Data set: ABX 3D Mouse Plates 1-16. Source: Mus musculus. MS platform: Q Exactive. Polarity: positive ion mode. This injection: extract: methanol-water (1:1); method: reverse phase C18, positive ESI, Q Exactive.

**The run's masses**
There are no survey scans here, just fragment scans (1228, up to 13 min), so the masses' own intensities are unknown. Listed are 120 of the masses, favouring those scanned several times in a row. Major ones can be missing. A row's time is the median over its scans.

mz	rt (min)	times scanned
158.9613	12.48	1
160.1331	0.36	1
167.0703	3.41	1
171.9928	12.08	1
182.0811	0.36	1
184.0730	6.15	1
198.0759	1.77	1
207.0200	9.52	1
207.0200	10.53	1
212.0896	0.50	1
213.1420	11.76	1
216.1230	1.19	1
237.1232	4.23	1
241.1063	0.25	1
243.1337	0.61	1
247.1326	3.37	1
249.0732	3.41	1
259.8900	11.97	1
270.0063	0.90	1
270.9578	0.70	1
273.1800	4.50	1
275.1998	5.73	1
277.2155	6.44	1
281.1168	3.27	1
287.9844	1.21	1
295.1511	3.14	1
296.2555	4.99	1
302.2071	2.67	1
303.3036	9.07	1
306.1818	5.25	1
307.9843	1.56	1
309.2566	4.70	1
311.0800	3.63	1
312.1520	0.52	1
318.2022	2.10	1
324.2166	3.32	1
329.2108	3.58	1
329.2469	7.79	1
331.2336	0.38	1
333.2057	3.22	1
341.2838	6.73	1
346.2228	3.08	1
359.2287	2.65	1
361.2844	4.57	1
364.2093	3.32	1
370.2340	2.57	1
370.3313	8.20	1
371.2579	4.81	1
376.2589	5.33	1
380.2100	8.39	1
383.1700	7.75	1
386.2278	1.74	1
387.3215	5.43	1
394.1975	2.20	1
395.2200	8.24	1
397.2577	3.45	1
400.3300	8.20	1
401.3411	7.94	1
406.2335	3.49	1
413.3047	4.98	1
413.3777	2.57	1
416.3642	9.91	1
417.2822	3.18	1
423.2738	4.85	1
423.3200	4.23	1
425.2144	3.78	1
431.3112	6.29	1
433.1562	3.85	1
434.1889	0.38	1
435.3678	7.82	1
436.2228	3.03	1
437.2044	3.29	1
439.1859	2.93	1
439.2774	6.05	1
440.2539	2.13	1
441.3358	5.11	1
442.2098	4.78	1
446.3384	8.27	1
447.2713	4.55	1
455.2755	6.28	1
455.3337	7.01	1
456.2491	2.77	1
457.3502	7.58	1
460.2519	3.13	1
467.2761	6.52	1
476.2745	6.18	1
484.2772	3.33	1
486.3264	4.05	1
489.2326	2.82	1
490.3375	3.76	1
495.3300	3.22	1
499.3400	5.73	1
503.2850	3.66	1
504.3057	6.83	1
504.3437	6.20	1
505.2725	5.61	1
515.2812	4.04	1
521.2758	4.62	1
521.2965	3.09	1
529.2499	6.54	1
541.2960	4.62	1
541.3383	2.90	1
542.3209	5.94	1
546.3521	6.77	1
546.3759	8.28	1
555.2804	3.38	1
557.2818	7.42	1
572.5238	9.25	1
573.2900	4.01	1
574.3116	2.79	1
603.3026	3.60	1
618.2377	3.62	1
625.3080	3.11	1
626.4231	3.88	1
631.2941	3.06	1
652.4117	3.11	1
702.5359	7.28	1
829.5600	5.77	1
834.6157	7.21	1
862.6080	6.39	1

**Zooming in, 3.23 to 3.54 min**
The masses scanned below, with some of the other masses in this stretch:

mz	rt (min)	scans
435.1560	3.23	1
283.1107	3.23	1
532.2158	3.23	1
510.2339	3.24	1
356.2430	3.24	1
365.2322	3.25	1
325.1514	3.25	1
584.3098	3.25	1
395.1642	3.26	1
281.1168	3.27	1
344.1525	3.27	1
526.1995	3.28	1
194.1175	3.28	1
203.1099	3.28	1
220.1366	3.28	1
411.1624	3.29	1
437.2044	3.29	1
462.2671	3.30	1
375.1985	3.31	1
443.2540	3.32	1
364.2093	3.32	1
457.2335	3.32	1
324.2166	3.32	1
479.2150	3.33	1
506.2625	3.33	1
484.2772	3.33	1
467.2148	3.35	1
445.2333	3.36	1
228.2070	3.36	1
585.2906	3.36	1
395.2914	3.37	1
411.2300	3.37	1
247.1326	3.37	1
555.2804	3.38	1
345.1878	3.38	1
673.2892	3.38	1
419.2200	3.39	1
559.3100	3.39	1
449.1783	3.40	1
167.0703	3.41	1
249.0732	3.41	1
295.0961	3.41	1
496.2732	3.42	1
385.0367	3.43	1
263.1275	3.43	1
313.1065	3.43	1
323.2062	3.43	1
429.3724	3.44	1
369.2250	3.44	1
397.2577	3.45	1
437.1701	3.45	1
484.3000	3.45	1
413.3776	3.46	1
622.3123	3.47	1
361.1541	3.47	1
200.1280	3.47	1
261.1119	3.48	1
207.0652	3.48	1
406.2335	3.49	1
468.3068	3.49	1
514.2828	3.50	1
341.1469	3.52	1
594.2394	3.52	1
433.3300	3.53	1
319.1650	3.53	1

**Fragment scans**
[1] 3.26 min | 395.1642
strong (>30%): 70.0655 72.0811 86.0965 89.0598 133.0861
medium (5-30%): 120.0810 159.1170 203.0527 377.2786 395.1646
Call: Ion C19H27N2O5S+, likely [M+H-H2O]+ of C19H28N2O6S; structure open. This scan alone may not settle the call.
Possible structures for C19H28N2O6S [M+H-H2O]+ (probability): CC(C)(CO)C(O)C(=O)NCCC(=O)NCCSC(=O)Cc1ccc(O)cc1 (in silico) (0.14); none of these (0.86)
Peaks: m/z 395.1646 C19H27N2O5S+ (precursor); m/z 203.0527 C12H11OS+ loss of C7H16N2O4; m/z 159.1170 C12H15+; m/z 120.0810 C8H10N+; m/z 86.0965 C5H12N+; m/z 72.0811 C4H10N+; m/z 70.0655 C4H8N+

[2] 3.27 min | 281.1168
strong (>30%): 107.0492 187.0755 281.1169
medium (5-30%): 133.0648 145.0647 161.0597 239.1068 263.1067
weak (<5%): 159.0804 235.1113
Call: Composition C18H17O3+; not identified further.
Peaks: m/z 281.1169 C18H17O3+ (precursor); m/z 263.1067 C18H15O2+ loss of H2O; m/z 239.1068 C16H15O2+ loss of C2H2O; m/z 235.1113 C17H15O+ loss of CH2O2; m/z 187.0755 C12H11O2+ loss of C6H6O; m/z 161.0597 C10H9O2+ loss of C8H8O; m/z 159.0804 C11H11O+ loss of C7H6O2; m/z 145.0647 C10H9O+ loss of C8H8O2; m/z 133.0648 C9H9O+ loss of C9H8O2; m/z 107.0492 C7H7O+ loss of C11H10O2

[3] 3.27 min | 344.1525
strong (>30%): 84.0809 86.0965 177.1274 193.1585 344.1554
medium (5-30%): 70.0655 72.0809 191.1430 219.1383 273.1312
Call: By mass alone: 86.0965 C5H12N+, 84.0809 C5H10N+, 72.0809 C4H10N+, 70.0655 C4H8N+. Commonly read as 86.0965 (leucine or isoleucine immonium), 84.0809 (lysine or pipecolate immonium), 70.0655 (proline immonium), though other structures fit. No formula scored well. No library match.

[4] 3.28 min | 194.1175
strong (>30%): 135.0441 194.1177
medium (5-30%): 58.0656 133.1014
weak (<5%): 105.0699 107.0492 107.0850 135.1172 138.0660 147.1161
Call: Composition C11H16NO2+; not identified further.
Peaks: m/z 194.1177 C11H16NO2+ (precursor); m/z 135.1172 C10H15+ loss of CHNO2; m/z 135.0441 C8H7O2+ loss of C3H9N; m/z 133.1014 C10H13+ loss of CH3NO2; m/z 107.0492 C7H7O+ loss of C4H9NO; m/z 105.0699 C8H9+ loss of C3H7NO2; m/z 58.0656 C3H8N+ loss of C8H8O2

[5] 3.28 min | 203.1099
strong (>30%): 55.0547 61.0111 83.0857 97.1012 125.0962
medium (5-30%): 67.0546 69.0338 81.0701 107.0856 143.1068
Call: Composition C10H19O2S+; not identified further.
Peaks: m/z 143.1068 C8H15O2+ loss of C2H4S; m/z 125.0962 C8H13O+ loss of C2H6OS; m/z 107.0856 C8H11+; m/z 97.1012 C7H13+ loss of C3H6O2S; m/z 83.0857 C6H11+ loss of C4H8O2S; m/z 81.0701 C6H9+ loss of C4H10O2S; m/z 69.0338 C4H5O+ loss of C6H14OS; m/z 67.0546 C5H7+ loss of C5H12O2S; m/z 61.0111 C2H5S+ loss of C8H14O2; m/z 55.0547 C4H7+ loss of C6H12O2S

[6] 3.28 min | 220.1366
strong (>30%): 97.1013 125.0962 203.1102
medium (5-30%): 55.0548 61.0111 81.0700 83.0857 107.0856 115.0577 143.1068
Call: Composition C10H22NO2S+; not identified further. Class: Lactones.
Peaks: m/z 203.1102 C10H19O2S+ loss of NH3; m/z 143.1068 C8H15O2+ loss of C2H7NS; m/z 125.0962 C8H13O+; m/z 115.0577 C6H11S+ loss of C4H11NO2; m/z 107.0856 C8H11+; m/z 97.1013 C7H13+ loss of C3H9NO2S; m/z 83.0857 C6H11+ loss of C4H11NO2S; m/z 81.0700 C6H9+; m/z 61.0111 C2H5S+ loss of C8H17NO2; m/z 55.0548 C4H7+ loss of C6H15NO2S

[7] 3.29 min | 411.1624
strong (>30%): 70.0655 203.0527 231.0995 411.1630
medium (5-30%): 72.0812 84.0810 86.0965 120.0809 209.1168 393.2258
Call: Mass differences fit C6H12O6 to 231.0995. By mass alone: 120.0809 C8H10N+, 86.0965 C5H12N+, 84.0810 C5H10N+, 72.0812 C4H10N+, 70.0655 C4H8N+. Commonly read as 120.0809 (phenylalanine immonium), 86.0965 (leucine or isoleucine immonium), 84.0810 (lysine or pipecolate immonium), though other structures fit. No formula scored well. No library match.

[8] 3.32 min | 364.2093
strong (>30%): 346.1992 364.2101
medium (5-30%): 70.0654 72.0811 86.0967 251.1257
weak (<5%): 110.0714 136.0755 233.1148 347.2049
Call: Ion C18H31NNaO5+, likely [M+Na]+ of C18H31NO5; structure open. Class: Carboxylic acids and derivatives.
Peaks: m/z 364.2101 C18H31NNaO5+ (precursor); m/z 346.1992 C18H29NNaO4+ loss of H2O; m/z 251.1257 C12H20NaO4+ loss of C6H11NO; m/z 233.1148 C12H18NaO3+ loss of C6H13NO2; m/z 136.0755 C8H10NO+; m/z 86.0967 C5H12N+; m/z 72.0811 C4H10N+; m/z 70.0654 C4H8N+

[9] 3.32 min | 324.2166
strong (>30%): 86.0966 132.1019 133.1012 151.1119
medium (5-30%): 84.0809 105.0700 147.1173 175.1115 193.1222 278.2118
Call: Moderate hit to JA-L-Ile, CCC=CCC1C(=O)CCC1CC(=O)NC(C(=O)O)C(C)CC; C18H29NO4 as [M+H]+. The formula is firmer than the structure. Class: Organic acids and derivatives / Carboxylic acids and derivatives.
Peaks: m/z 278.2118 C17H28NO2+ loss of CH2O2; m/z 193.1222 C12H17O2+ loss of C6H13NO2; m/z 175.1115 C12H15O+ loss of C6H15NO3; m/z 151.1119 C10H15O+ loss of C8H15NO3; m/z 147.1173 C11H15+ loss of C7H15NO4; m/z 133.1012 C10H13+ loss of C8H17NO4; m/z 132.1019 C6H14NO2+ loss of C12H16O2; m/z 105.0700 C8H9+; m/z 86.0966 C5H12N+

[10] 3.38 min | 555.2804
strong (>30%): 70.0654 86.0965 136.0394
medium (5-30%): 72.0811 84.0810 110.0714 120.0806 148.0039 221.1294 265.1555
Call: By mass alone: 120.0806 C8H10N+, 110.0714 C5H8N3+, 86.0965 C5H12N+, 84.0810 C5H10N+, 72.0811 C4H10N+, 70.0654 C4H8N+. Commonly read as 120.0806 (phenylalanine immonium), 86.0965 (leucine or isoleucine immonium), 70.0654 (proline immonium), though other structures fit. No formula scored well. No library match.

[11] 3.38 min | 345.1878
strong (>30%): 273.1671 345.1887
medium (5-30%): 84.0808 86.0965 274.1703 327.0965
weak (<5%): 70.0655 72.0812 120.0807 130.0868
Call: By mass alone: 86.0965 C5H12N+, 84.0808 C5H10N+. Commonly read as 86.0965 (leucine or isoleucine immonium), though other structures fit. No formula scored well. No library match.

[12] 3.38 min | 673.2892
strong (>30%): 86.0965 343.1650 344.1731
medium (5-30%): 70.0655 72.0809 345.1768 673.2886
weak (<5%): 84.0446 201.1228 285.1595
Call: By mass alone: 86.0965 C5H12N+, 72.0809 C4H10N+, 70.0655 C4H8N+. Commonly read as 86.0965 (leucine or isoleucine immonium), though other structures fit. No formula scored well. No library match.

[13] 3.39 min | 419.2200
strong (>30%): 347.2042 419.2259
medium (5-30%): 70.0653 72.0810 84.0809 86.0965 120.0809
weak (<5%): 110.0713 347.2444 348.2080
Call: By mass alone: 120.0809 C8H10N+, 110.0713 C5H8N3+, 86.0965 C5H12N+, 84.0809 C5H10N+, 72.0810 C4H10N+, 70.0653 C4H8N+. Commonly read as 86.0965 (leucine or isoleucine immonium), 70.0653 (proline immonium), though other structures fit. No formula scored well. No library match.

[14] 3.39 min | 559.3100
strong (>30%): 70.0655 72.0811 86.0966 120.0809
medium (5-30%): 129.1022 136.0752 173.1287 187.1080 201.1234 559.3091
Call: By mass alone: 173.1287 C8H17N2O2+, 120.0809 C8H10N+, 86.0966 C5H12N+, 72.0811 C4H10N+, 70.0655 C4H8N+. Commonly read as 120.0809 (phenylalanine immonium), 86.0966 (leucine or isoleucine immonium), 70.0655 (proline immonium), though other structures fit. No formula scored well. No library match.

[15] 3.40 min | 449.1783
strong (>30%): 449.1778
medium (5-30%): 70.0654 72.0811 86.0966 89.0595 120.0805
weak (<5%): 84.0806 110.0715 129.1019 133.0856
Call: By mass alone: 120.0805 C8H10N+, 89.0595 C4H9O2+, 86.0966 C5H12N+, 84.0806 C5H10N+, 72.0811 C4H10N+, 70.0654 C4H8N+. Commonly read as 120.0805 (phenylalanine immonium), 89.0595 (polyethylene glycol unit), 86.0966 (leucine or isoleucine immonium), though other structures fit. No formula scored well. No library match.

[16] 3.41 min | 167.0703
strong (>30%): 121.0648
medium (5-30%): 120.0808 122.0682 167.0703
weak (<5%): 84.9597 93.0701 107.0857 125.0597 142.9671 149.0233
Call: Mass differences fit CH2O2 to 121.0648. By mass alone: 121.0648 C8H9O+. Tentative formulas, best first: C9H11O3+, score 0.91. If right, neutral C9H10O3, [M+H]+. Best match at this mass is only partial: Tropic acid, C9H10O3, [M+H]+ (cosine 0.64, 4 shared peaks).

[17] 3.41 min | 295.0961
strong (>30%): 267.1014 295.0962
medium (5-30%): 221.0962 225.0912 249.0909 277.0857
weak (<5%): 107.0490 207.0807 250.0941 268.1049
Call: Composition C18H15O4+; not identified further.
Peaks: m/z 295.0962 C18H15O4+ (precursor); m/z 277.0857 C18H13O3+ loss of H2O; m/z 267.1014 C17H15O3+ loss of CO; m/z 249.0909 C17H13O2+ loss of CH2O2; m/z 225.0912 C15H13O2+ loss of C3H2O2; m/z 221.0962 C16H13O+ loss of C2H2O3; m/z 207.0807 C15H11O+ loss of C3H4O3; m/z 107.0490 C7H7O+ loss of C11H8O3

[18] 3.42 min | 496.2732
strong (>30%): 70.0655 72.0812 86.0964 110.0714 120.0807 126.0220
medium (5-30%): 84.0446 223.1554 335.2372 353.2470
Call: Ion C26H42NO6S+, likely [M+H]+ of C26H41NO6S; structure open. Class: Steroids and steroid derivatives.
Peaks: m/z 353.2470 C24H33O2+; m/z 335.2372 C24H31O+; m/z 126.0220 C2H8NO3S+; m/z 120.0807 C8H10N+; m/z 86.0964 C5H12N+; m/z 84.0446 C4H6NO+; m/z 72.0812 C4H10N+; m/z 70.0655 C4H8N+

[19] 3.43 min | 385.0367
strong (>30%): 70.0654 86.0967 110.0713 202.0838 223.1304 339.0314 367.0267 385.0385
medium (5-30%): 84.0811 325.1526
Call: Mass differences fit H2O to 367.0267, CH2O2 to 339.0314. By mass alone: 110.0713 C5H8N3+, 86.0967 C5H12N+, 84.0811 C5H10N+, 70.0654 C4H8N+. Commonly read as 110.0713 (histidine immonium), 86.0967 (leucine or isoleucine immonium), 84.0811 (lysine or pipecolate immonium), though other structures fit. Tentative formulas, best first: C14H14ClN4O5S+, score 0.18. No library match.

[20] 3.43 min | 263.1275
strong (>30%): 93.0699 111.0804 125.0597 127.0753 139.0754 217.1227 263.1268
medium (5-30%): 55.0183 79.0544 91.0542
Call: The ion is best explained as C15H19O4+.
Peaks: m/z 263.1268 C15H19O4+ (precursor); m/z 217.1227 C14H17O2+ loss of CH2O2; m/z 139.0754 C8H11O2+ loss of C7H8O2; m/z 127.0753 C7H11O2+ loss of C8H8O2; m/z 125.0597 C7H9O2+ loss of C8H10O2; m/z 111.0804 C7H11O+ loss of C8H8O3; m/z 93.0699 C7H9+ loss of C8H10O4; m/z 91.0542 C7H7+ loss of C8H12O4; m/z 79.0544 C6H7+ loss of C9H12O4; m/z 55.0183 C3H3O+

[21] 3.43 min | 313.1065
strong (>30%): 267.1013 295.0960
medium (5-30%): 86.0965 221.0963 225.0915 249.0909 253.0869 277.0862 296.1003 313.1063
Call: Ion C18H17O5+, likely [M+H]+ of C18H16O5; structure open.
Peaks: m/z 313.1063 C18H17O5+ (precursor); m/z 295.0960 C18H15O4+ loss of H2O; m/z 277.0862 C18H13O3+ loss of 2 H2O; m/z 267.1013 C17H15O3+ loss of CH2O2; m/z 253.0869 C16H13O3+ loss of C2H4O2; m/z 249.0909 C17H13O2+ loss of CH2O2 + H2O; m/z 225.0915 C15H13O2+ loss of C3H4O3; m/z 221.0963 C16H13O+ loss of C2H4O4

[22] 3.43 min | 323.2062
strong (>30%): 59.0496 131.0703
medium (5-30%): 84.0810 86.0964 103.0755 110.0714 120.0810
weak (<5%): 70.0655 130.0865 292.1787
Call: By mass alone: 120.0810 C8H10N+, 103.0755 C5H11O2+, 86.0964 C5H12N+, 84.0810 C5H10N+, 59.0496 C3H7O+. No formula scored well. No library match.

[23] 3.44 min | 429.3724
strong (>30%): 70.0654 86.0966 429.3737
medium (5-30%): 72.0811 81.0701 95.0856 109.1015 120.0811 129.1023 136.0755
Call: By mass alone: 120.0811 C8H10N+, 109.1015 C8H13+, 95.0856 C7H11+, 86.0966 C5H12N+, 81.0701 C6H9+, 72.0811 C4H10N+, 70.0654 C4H8N+. Commonly read as 120.0811 (phenylalanine immonium), 86.0966 (leucine or isoleucine immonium), 70.0654 (proline immonium), though other structures fit. No formula scored well. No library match.

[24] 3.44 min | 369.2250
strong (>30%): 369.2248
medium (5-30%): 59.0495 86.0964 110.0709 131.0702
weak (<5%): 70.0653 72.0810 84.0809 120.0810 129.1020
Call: By mass alone: 120.0810 C8H10N+, 110.0709 C5H8N3+, 86.0964 C5H12N+, 84.0809 C5H10N+, 72.0810 C4H10N+, 70.0653 C4H8N+, 59.0495 C3H7O+. Commonly read as 120.0810 (phenylalanine immonium), 110.0709 (histidine immonium), 86.0964 (leucine or isoleucine immonium), though other structures fit. No formula scored well. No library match.

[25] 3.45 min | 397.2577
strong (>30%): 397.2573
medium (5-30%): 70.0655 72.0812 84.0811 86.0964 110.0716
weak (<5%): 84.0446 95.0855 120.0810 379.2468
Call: Mass differences fit H2O to 379.2468. By mass alone: 120.0810 C8H10N+, 95.0855 C7H11+, 86.0964 C5H12N+, 84.0811 C5H10N+, 84.0446 C4H6NO+, 72.0812 C4H10N+, 70.0655 C4H8N+. Commonly read as 120.0810 (phenylalanine immonium), 86.0964 (leucine or isoleucine immonium), 84.0811 (lysine or pipecolate immonium), though other structures fit. No formula scored well. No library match.

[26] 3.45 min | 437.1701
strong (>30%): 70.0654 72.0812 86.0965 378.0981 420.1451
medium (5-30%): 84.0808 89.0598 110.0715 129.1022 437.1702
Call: Mass differences fit NH3 to 420.1451, C3H9N to 378.0981. Tentative formulas, best first: C24H25N2O6+, score 0.60; C16H29N4O8S+, score 0.29. Assuming C24H25N2O6+: assigned ions: 420.1451 C24H22NO6+, 378.0981 C21H16NO6+, 129.1022 C6H13N2O+, 86.0965 C5H12N+, 84.0808 C5H10N+, 72.0812 C4H10N+, 70.0654 C4H8N+. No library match.

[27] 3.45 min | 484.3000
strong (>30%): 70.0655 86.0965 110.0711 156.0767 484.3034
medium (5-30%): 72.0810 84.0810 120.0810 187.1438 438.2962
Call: Best ion formula, uncertain: C24H42N3O7+. This scan alone may not settle the call.
Peaks: m/z 484.3034 C24H42N3O7+ (precursor); m/z 438.2962 C23H40N3O5+ loss of CH2O2; m/z 187.1438 C9H19N2O2+; m/z 156.0767 C6H10N3O2+; m/z 120.0810 C8H10N+; m/z 110.0711 C5H8N3+; m/z 86.0965 C5H12N+; m/z 84.0810 C5H10N+; m/z 72.0810 C4H10N+; m/z 70.0655 C4H8N+

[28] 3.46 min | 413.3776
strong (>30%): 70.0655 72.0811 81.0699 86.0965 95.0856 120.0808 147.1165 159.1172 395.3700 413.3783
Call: By mass alone: 159.1172 C12H15+, 147.1165 C11H15+, 120.0808 C8H10N+, 95.0856 C7H11+, 86.0965 C5H12N+, 81.0699 C6H9+, 72.0811 C4H10N+, 70.0655 C4H8N+. Commonly read as 120.0808 (phenylalanine immonium), 86.0965 (leucine or isoleucine immonium), 70.0655 (proline immonium), though other structures fit. No formula scored well. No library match.

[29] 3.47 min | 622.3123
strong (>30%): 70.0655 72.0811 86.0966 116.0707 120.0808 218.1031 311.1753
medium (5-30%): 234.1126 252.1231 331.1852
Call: By mass alone: 120.0808 C8H10N+, 116.0707 C5H10NO2+, 86.0966 C5H12N+, 72.0811 C4H10N+, 70.0655 C4H8N+. Commonly read as 120.0808 (phenylalanine immonium), 86.0966 (leucine or isoleucine immonium), 70.0655 (proline immonium), though other structures fit. No formula scored well. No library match.

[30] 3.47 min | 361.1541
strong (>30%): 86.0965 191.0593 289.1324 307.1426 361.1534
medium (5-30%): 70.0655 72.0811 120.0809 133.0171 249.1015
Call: By mass alone: 120.0809 C8H10N+, 86.0965 C5H12N+, 72.0811 C4H10N+, 70.0655 C4H8N+. Commonly read as 120.0809 (phenylalanine immonium), 86.0965 (leucine or isoleucine immonium), 70.0655 (proline immonium), though other structures fit. Tentative formulas, best first: C14H25N4O5S+, score 0.09. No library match.

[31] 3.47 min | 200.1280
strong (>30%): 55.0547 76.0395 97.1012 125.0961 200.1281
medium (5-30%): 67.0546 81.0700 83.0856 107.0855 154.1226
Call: Composition C10H18NO3+; not identified further. Class: Carboxylic acids and derivatives.
Peaks: m/z 200.1281 C10H18NO3+ (precursor); m/z 154.1226 C9H16NO+ loss of CH2O2; m/z 125.0961 C8H13O+ loss of C2H5NO2; m/z 107.0855 C8H11+ loss of C2H7NO3; m/z 97.1012 C7H13+ loss of C3H5NO3; m/z 83.0856 C6H11+ loss of C4H7NO3; m/z 81.0700 C6H9+ loss of C4H9NO3; m/z 76.0395 C2H6NO2+ loss of C8H12O; m/z 67.0546 C5H7+ loss of C5H11NO3; m/z 55.0547 C4H7+ loss of C6H11NO3

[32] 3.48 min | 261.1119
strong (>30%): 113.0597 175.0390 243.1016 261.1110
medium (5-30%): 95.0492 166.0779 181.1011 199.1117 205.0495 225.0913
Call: Composition C15H17O4+; not identified further.
Peaks: m/z 261.1110 C15H17O4+ (precursor); m/z 243.1016 C15H15O3+ loss of H2O; m/z 225.0913 C15H13O2+ loss of 2 H2O; m/z 205.0495 C11H9O4+ loss of C4H8; m/z 199.1117 C14H15O+ loss of CH2O3; m/z 181.1011 C14H13+ loss of CH4O4; m/z 175.0390 C10H7O3+ loss of C5H10O; m/z 166.0779 C13H10+•; m/z 113.0597 C6H9O2+ loss of C9H8O2; m/z 95.0492 C6H7O+ loss of C9H10O3

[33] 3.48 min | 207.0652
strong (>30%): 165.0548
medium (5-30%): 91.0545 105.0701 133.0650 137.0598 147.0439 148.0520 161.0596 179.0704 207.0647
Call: Composition C11H11O4+; not identified further.
Peaks: m/z 207.0647 C11H11O4+ (precursor); m/z 179.0704 C10H11O3+ loss of CO; m/z 165.0548 C9H9O3+ loss of C2H2O; m/z 161.0596 C10H9O2+ loss of CH2O2; m/z 147.0439 C9H7O2+ loss of C2H4O2; m/z 137.0598 C8H9O2+ loss of C3H2O2; m/z 133.0650 C9H9O+ loss of C2H2O3; m/z 105.0701 C8H9+ loss of C3H2O4; m/z 91.0545 C7H7+ loss of C4H4O4

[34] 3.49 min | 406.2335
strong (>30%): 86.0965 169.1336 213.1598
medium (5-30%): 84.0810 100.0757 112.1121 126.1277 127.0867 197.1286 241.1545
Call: Ion C21H32N3O5+, likely [M+H]+ of C21H31N3O5; structure open.
Peaks: m/z 241.1545 C12H21N2O3+ loss of C9H11NO2; m/z 213.1598 C11H21N2O2+ loss of C10H11NO3; m/z 197.1286 C10H17N2O2+; m/z 169.1336 C9H17N2O+; m/z 127.0867 C6H11N2O+; m/z 126.1277 C8H16N+; m/z 112.1121 C7H14N+; m/z 100.0757 C5H10NO+; m/z 86.0965 C5H12N+; m/z 84.0810 C5H10N+

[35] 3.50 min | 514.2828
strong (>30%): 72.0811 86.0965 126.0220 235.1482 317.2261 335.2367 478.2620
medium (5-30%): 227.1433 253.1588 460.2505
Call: [M+H]+ of C26H43NO7S; best candidate, uncertain: 7-oxo-taurodeoxycholate, CC(CCC(=O)NCCS(=O)(=O)O)C1CCC2C3C(=O)CC4CC(O)CCC4(C)C3CC(O)C12C. Class: Steroids and steroid derivatives.
Possible structures for C26H43NO7S [M+H]+ (probability): 7-oxo-taurodeoxycholate, CC(CCC(=O)NCCS(=O)(=O)O)C1CCC2C3C(=O)CC4CC(O)CCC4(C)C3CC(O)C12C (0.53); none of these (0.47)
Peaks: m/z 478.2620 C26H40NO5S+ loss of 2 H2O; m/z 460.2505 C26H38NO4S+ loss of 3 H2O; m/z 335.2367 C24H31O+; m/z 317.2261 C24H29+; m/z 253.1588 C18H21O+; m/z 235.1482 C18H19+; m/z 227.1433 C16H19O+; m/z 126.0220 C2H8NO3S+; m/z 86.0965 C5H12N+; m/z 72.0811 C4H10N+

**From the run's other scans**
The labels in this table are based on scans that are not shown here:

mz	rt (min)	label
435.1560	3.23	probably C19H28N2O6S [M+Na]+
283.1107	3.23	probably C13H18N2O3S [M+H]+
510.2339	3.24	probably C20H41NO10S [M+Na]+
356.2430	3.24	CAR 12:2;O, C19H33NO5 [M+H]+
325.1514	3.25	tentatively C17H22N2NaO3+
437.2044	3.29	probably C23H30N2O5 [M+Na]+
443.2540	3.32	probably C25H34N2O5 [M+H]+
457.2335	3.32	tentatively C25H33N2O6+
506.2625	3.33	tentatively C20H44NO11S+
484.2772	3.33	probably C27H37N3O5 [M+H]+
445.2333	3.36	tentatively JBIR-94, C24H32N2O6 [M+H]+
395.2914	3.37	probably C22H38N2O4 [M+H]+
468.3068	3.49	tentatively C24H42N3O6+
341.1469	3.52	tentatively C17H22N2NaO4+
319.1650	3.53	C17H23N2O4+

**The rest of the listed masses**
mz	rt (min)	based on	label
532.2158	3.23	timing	probably [M+2Na-H]+ of the molecule that gives 510.2339 (C20H41NO10S)
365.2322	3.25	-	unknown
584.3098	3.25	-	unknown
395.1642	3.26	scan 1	probably C19H28N2O6S [M+H-H2O]+
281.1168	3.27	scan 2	C18H17O3+
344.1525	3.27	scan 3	unknown
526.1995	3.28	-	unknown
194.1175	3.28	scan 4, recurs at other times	C11H16NO2+ (perhaps background, or a peak's tail)
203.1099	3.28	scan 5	C10H19O2S+
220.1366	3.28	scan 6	C10H22NO2S+
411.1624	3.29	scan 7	unknown
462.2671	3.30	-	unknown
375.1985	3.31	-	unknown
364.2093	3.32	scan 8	probably C18H31NO5 [M+Na]+
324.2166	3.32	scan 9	tentatively JA-L-Ile or an isomer, C18H29NO4 [M+H]+
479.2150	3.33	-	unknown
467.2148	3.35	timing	probably [M+Na]+ of the molecule that gives 445.2333 (tentatively JBIR-94)
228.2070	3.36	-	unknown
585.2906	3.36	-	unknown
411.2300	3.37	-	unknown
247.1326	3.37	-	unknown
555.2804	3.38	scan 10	unknown
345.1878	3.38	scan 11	unknown
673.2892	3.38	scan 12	unknown
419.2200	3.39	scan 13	unknown
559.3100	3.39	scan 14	unknown
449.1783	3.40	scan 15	unknown
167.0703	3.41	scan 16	unknown
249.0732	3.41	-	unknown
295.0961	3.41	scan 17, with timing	probably [M+H-H2O]+ of the molecule that gives 313.1065 (C18H16O5)
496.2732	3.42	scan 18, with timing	probably [M+H-H2O]+ of the molecule that gives 514.2828 (tentatively 7-oxo-taurodeoxycholate)
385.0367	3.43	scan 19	unknown
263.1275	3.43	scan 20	C15H19O4+
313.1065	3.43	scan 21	probably C18H16O5 [M+H]+
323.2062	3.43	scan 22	unknown
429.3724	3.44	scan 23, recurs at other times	unknown (perhaps background, or a peak's tail)
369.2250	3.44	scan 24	unknown
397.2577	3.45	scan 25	unknown
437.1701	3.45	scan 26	unknown
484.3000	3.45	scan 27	tentatively C24H42N3O7+
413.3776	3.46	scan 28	unknown
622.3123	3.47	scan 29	unknown
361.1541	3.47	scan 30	unknown
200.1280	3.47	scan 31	C10H18NO3+
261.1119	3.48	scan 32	C15H17O4+
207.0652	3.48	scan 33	C11H11O4+
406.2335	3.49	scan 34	probably C21H31N3O5 [M+H]+
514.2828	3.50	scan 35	tentatively 7-oxo-taurodeoxycholate, C26H43NO7S [M+H]+
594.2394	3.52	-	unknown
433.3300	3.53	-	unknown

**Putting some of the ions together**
- At 3.24 min, 2 masses probably come from one molecule, C20H41NO10S: 510.2339 [M+Na]+ and 532.2158 [M+2Na-H]+.
- At 3.36 min, 2 masses probably come from one molecule, tentatively JBIR-94 (C24H32N2O6): 445.2333 [M+H]+ and 467.2148 [M+Na]+.
- At 3.43 min, 2 masses probably come from one molecule, C18H16O5: 313.1065 [M+H]+ and 295.0961 [M+H-H2O]+.
- At 3.50 min, 2 masses probably come from one molecule, tentatively 7-oxo-taurodeoxycholate (C26H43NO7S): 514.2828 [M+H]+ and 496.2732 [M+H-H2O]+.